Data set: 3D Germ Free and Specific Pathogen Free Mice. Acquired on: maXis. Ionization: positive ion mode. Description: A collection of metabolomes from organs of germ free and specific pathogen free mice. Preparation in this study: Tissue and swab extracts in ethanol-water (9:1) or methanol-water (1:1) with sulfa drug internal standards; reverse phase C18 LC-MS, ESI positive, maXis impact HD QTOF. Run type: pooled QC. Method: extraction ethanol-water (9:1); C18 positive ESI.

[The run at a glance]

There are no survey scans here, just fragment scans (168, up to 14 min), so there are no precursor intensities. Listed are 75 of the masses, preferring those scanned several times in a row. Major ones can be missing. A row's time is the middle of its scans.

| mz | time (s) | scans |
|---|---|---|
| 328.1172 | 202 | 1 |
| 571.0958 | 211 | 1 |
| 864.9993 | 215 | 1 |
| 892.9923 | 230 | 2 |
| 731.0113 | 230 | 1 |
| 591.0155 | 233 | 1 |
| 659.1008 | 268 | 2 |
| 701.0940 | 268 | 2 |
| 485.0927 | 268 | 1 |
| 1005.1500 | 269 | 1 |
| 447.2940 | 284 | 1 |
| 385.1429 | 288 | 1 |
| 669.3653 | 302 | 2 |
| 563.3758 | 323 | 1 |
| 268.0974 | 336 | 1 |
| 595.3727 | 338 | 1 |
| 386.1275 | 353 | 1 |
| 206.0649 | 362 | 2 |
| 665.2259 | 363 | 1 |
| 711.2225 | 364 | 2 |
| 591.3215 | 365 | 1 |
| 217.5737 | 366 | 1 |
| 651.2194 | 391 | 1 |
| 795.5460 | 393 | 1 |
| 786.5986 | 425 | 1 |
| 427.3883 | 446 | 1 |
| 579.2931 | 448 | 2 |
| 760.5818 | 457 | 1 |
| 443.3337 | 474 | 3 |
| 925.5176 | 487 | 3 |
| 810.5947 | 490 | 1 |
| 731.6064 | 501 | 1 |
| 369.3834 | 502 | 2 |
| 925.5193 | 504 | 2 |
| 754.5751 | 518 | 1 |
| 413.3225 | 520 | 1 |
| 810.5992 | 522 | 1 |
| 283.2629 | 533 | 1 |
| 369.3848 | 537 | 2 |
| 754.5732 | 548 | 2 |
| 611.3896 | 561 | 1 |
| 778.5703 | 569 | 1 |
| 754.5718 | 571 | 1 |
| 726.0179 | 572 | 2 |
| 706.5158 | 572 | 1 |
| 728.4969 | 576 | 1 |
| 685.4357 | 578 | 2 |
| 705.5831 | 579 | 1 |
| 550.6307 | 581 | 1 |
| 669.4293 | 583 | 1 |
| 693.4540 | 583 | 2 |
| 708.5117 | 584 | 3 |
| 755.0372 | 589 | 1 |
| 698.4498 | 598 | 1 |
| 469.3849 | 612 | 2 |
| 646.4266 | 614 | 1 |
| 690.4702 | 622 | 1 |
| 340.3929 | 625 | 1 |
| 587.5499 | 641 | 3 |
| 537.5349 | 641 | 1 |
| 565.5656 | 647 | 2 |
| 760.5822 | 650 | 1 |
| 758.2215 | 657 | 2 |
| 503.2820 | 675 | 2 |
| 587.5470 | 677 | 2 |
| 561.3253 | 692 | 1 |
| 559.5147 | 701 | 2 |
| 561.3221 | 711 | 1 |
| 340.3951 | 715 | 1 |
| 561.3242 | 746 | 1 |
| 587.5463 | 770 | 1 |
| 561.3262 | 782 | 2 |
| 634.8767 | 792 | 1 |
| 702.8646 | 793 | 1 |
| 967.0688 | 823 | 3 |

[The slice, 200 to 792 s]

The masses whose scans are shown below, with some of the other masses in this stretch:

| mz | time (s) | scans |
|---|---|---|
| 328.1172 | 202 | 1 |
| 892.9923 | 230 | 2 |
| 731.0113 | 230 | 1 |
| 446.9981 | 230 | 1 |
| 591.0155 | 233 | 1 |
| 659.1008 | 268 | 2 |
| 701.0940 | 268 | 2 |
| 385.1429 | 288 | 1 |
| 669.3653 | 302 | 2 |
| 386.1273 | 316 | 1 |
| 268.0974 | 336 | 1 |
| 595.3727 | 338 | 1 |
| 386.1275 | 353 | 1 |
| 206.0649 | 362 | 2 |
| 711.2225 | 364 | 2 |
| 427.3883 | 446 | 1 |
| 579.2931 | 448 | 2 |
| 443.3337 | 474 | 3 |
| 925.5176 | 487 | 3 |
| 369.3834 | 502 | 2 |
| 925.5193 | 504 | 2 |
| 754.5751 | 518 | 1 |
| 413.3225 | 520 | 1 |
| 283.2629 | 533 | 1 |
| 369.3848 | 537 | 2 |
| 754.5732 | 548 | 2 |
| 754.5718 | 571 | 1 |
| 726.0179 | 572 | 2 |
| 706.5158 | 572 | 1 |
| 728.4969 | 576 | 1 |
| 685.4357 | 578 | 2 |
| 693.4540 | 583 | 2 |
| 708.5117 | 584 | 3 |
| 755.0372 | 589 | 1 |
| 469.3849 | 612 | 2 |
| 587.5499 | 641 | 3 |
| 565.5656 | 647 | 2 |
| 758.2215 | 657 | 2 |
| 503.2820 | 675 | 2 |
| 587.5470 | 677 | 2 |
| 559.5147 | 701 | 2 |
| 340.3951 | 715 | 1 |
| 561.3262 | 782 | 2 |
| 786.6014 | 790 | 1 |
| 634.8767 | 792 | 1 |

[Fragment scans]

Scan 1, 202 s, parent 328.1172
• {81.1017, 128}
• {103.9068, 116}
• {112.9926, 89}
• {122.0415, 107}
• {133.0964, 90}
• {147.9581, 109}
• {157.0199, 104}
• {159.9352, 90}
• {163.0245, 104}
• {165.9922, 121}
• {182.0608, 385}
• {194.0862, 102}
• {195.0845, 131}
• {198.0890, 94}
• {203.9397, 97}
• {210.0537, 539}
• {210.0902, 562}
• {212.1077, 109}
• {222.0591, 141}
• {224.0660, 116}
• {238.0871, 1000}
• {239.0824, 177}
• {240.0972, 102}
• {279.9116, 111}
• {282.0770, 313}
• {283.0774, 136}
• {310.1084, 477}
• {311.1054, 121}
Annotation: Ion formula probably C18H18NO5+.
Fragment ions: 182.0608 C12H8NO+ | 210.0537 C13H8NO2+ | 210.0902 C14H12NO+ | 212.1077 C14H14NO+ | 238.0871 C15H12NO2+ | 282.0770 C16H12NO4+ | 310.1084 C18H16NO4+

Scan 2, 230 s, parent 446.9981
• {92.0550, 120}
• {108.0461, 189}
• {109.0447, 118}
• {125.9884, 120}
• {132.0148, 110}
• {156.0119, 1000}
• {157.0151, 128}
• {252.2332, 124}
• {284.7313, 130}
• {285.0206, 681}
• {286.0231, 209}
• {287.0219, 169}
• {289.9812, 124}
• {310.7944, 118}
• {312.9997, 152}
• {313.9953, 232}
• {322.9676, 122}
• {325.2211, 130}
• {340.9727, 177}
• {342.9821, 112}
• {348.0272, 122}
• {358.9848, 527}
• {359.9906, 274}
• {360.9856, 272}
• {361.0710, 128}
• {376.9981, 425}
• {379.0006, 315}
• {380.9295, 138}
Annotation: Reads as metal adduct ion.

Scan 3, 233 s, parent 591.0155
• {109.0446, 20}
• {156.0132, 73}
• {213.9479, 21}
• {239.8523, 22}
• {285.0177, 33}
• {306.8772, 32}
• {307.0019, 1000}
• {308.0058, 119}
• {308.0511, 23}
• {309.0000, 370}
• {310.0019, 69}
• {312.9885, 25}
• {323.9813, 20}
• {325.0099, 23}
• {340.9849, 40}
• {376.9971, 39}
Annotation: Composition C20H18Cl2N8NaO4S2+; not identified further. Likely class: Benzene and substituted derivatives.

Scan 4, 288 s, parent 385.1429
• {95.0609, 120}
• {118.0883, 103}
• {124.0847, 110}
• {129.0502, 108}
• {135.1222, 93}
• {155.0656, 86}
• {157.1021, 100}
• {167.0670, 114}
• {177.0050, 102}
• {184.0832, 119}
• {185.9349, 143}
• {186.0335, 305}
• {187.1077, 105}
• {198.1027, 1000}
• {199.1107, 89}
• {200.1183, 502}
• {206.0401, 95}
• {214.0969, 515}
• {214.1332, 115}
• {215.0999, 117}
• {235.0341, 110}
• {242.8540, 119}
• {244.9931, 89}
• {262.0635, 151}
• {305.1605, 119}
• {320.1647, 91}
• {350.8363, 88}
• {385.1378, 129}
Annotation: Ion formula probably C18H21N6O2S+.
Fragment ions: 95.0609 C5H7N2+ | 157.1021 C12H13+ | 184.0832 C6H10N5O2+ | 200.1183 C12H14N3+ | 214.0969 C12H12N3O+ | 214.1332 C13H16N3+ | 262.0635 C12H12N3O2S+

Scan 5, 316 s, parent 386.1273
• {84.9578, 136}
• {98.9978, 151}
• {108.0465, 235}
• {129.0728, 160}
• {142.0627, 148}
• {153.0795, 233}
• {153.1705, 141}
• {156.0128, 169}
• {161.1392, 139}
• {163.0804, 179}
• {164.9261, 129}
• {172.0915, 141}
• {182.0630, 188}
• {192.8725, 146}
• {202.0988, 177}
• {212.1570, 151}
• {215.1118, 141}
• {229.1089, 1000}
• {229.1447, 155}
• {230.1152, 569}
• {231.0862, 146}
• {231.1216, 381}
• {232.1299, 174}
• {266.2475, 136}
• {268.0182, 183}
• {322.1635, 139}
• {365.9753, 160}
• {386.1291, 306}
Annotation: Likely formula C18H19N5O3S ([M+H]+, ion C18H20N5O3S+).

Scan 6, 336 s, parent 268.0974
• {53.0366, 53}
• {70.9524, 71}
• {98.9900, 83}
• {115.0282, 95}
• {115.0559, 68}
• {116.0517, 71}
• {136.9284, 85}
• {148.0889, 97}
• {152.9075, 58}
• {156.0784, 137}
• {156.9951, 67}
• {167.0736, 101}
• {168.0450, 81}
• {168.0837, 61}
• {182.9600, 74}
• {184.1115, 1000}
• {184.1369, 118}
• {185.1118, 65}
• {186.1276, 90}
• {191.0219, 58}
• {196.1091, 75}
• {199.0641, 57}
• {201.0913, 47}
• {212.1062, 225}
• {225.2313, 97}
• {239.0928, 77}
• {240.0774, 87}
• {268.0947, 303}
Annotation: Ion formula probably C16H14NO3+. Likely class: Coumarins and derivatives.
Fragment ions: 167.0736 C12H9N+• | 168.0450 C11H6NO+ | 184.1115 C13H14N+ | 201.0913 C13H13O2+ | 212.1062 C14H14NO+ | 268.0947 precursor

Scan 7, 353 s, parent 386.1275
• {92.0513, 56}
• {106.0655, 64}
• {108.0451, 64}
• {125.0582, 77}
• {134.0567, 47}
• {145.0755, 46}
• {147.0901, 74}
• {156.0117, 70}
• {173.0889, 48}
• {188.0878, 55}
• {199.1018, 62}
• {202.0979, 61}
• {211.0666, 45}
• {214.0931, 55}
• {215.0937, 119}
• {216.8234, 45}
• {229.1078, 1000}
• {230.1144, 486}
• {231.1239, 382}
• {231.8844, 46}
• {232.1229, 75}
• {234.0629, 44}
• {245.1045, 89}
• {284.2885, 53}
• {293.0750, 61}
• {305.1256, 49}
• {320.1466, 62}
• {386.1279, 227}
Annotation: Likely formula C18H19N5O3S ([M+H]+, ion C18H20N5O3S+).
Fragment ions: 106.0655 C7H8N+ | 108.0451 C6H6NO+ | 134.0567 C3H8N3O3+ | 145.0755 C9H9N2+ | 156.0117 C6H6NO2S+ | 199.1018 C8H15N4S+ | 202.0979 C11H12N3O+ | 214.0931 C7H12N5O3+ | 215.0937 C11H11N4O+ | 229.1078 C12H13N4O+ | 231.1239 C12H15N4O+ | 234.0629 C9H8N5O3+ | 293.0750 C17H13N2OS+ | 386.1279 precursor

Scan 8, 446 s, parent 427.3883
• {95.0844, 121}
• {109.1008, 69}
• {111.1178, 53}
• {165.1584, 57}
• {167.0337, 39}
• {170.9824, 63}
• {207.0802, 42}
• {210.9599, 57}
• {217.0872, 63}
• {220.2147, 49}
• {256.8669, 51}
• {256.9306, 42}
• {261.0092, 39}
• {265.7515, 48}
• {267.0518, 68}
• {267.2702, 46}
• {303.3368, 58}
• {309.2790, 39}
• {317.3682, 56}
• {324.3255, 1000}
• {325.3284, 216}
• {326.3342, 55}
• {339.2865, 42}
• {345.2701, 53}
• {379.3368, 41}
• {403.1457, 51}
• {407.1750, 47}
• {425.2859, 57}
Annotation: Likely formula C25H50N2O3 ([M+H]+, ion C25H51N2O3+). Likely class: Carboxylic acids and derivatives.
Structure candidates for C25H50N2O3 [M+H]+, most likely first: carboxymethyl-dimethyl-[3-(octadecanoylamino)propyl]azanium, CCCCCCCCCCCCCCCCCC(=O)NCCC[N+](C)(C)CC(=O)[O-]: 0.38 | CC(C)CCCCCCCCCCCCCCC(=O)NCCC[N+](C)(C)CC(=O)[O-]: 0.05 | something else: 0.57
Fragment ions: 109.1008 C8H13+ | 111.1178 C8H15+ | 324.3255 C21H42NO+

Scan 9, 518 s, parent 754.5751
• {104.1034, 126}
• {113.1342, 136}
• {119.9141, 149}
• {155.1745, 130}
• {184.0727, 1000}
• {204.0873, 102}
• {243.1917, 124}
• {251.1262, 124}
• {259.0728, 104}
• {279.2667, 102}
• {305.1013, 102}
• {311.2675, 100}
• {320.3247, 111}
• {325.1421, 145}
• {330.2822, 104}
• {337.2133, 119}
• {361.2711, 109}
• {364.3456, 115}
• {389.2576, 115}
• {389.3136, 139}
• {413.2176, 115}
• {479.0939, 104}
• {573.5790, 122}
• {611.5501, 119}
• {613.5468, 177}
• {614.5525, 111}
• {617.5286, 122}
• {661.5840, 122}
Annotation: Ion formula probably C43H81NO7P+. Likely class: Glycerophospholipids.
Fragment ions: 184.0727 C5H15NO4P+ | 251.1262 C14H19O4+ | 259.0728 C11H16O5P+ | 279.2667 C19H35O+ | 337.2133 C16H34O5P+ | 389.2576 C23H35NO4+• | 611.5501 C38H76O3P+ | 614.5525 C40H72NO3+ | 617.5286 C36H74O5P+

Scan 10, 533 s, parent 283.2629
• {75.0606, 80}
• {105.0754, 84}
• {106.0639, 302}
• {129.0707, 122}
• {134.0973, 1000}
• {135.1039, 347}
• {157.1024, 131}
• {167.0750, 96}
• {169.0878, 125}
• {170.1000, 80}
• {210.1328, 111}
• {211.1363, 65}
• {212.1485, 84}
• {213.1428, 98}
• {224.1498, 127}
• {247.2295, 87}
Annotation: Ion formula probably C18H35O2+. Much of the strong signal is not assigned to this ion.

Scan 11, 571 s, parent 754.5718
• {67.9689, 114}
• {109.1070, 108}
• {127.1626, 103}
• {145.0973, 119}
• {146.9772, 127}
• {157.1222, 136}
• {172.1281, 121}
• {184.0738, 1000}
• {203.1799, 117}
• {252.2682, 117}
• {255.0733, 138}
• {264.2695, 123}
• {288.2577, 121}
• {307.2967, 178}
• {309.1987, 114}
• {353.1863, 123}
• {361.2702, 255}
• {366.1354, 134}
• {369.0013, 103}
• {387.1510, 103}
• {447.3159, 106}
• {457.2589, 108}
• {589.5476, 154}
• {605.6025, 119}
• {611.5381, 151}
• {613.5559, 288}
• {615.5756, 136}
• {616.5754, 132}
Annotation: Ion formula probably C43H81NO7P+.
Fragment ions: 157.1222 C9H17O2+ | 184.0738 C5H15NO4P+ | 203.1799 C15H23+ | 252.2682 C17H34N+ | 264.2695 C18H34N+ | 353.1863 C19H30O4P+ | 457.2589 C23H40NO6P+• | 611.5381 C41H71O3+ | 613.5559 C41H73O3+

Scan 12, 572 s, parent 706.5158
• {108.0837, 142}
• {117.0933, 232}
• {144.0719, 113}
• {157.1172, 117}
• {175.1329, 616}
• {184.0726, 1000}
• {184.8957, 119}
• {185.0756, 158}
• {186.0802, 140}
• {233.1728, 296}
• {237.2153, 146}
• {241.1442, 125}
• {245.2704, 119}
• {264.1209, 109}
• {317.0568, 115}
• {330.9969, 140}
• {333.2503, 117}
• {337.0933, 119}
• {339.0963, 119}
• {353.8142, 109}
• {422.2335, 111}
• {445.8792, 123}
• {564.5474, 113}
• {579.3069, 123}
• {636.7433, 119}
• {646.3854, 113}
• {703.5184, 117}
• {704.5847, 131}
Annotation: Ion formula probably C41H73NO6P+.

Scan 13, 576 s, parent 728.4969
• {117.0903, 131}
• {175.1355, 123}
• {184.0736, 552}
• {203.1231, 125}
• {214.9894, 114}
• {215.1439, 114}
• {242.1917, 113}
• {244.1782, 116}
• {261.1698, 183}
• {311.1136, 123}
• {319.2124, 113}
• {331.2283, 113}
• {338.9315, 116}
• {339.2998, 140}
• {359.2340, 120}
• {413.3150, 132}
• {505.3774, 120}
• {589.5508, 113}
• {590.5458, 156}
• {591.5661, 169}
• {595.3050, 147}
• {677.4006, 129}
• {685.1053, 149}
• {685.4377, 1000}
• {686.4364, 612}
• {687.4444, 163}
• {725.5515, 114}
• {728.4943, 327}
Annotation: Unknown.

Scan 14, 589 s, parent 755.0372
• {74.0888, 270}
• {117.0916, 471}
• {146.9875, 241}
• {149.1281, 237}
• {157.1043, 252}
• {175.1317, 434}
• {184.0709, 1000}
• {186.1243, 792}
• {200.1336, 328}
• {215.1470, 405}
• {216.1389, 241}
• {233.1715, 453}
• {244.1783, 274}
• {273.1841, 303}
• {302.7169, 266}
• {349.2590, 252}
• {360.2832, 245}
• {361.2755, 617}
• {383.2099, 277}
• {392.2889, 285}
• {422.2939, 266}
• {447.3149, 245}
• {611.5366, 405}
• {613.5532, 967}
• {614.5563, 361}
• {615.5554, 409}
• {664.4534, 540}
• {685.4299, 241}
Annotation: Low-mass fragments fit 149.1281 C6H17N2O2+, 117.0916 C6H13O2+.

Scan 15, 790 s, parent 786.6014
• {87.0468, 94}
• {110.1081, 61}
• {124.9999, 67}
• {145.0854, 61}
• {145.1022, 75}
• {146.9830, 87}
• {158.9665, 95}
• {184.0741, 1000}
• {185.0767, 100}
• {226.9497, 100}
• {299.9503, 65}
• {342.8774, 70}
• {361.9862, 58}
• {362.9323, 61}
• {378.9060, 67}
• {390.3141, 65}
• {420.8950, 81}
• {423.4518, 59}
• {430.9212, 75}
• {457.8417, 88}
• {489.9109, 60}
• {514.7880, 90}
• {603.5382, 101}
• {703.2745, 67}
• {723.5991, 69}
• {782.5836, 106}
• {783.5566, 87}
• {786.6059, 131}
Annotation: Composition C44H85NO8P+; not identified further. Likely class: Glycerophospholipids.
Fragment ions: 124.9999 C2H6O4P+ | 145.0854 C7H13O3+ | 145.1022 C11H13+ | 184.0741 C5H15NO4P+ | 786.6059 precursor

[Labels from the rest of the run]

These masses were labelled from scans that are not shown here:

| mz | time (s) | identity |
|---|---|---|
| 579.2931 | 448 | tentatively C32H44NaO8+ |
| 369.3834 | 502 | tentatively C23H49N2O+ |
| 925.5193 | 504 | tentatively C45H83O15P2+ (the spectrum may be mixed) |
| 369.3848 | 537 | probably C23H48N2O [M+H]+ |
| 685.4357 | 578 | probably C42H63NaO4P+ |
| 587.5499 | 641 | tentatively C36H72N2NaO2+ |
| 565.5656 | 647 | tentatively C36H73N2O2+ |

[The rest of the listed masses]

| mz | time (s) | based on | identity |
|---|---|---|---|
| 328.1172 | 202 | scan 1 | tentatively C18H18NO5+ |
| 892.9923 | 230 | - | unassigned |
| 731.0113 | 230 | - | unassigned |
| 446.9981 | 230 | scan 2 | probably a metal adduct ion |
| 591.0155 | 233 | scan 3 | C20H18Cl2N8NaO4S2+ |
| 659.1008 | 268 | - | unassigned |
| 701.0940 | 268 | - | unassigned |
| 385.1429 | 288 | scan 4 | tentatively C18H21N6O2S+ |
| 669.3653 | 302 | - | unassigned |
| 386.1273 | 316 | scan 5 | probably C18H19N5O3S [M+H]+ |
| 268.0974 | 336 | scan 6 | tentatively C16H14NO3+ |
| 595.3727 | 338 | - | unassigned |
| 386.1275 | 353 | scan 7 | probably C18H19N5O3S [M+H]+ |
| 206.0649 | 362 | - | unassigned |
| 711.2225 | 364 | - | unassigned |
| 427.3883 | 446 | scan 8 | probably C25H50N2O3 [M+H]+ |
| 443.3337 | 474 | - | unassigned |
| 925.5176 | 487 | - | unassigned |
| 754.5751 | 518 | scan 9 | tentatively C43H81NO7P+ |
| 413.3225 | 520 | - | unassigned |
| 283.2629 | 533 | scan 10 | tentatively C18H35O2+ (the spectrum may be mixed) |
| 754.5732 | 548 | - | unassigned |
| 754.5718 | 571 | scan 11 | tentatively C43H81NO7P+ |
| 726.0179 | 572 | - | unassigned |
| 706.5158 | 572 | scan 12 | tentatively C41H73NO6P+ |
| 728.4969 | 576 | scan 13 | unassigned |
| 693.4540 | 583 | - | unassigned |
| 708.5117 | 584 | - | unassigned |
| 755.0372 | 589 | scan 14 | unassigned |
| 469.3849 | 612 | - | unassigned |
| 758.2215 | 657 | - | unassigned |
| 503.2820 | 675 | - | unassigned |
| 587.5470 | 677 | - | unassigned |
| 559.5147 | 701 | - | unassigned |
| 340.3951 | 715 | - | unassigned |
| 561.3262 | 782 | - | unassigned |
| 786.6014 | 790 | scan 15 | C44H85NO8P+ |
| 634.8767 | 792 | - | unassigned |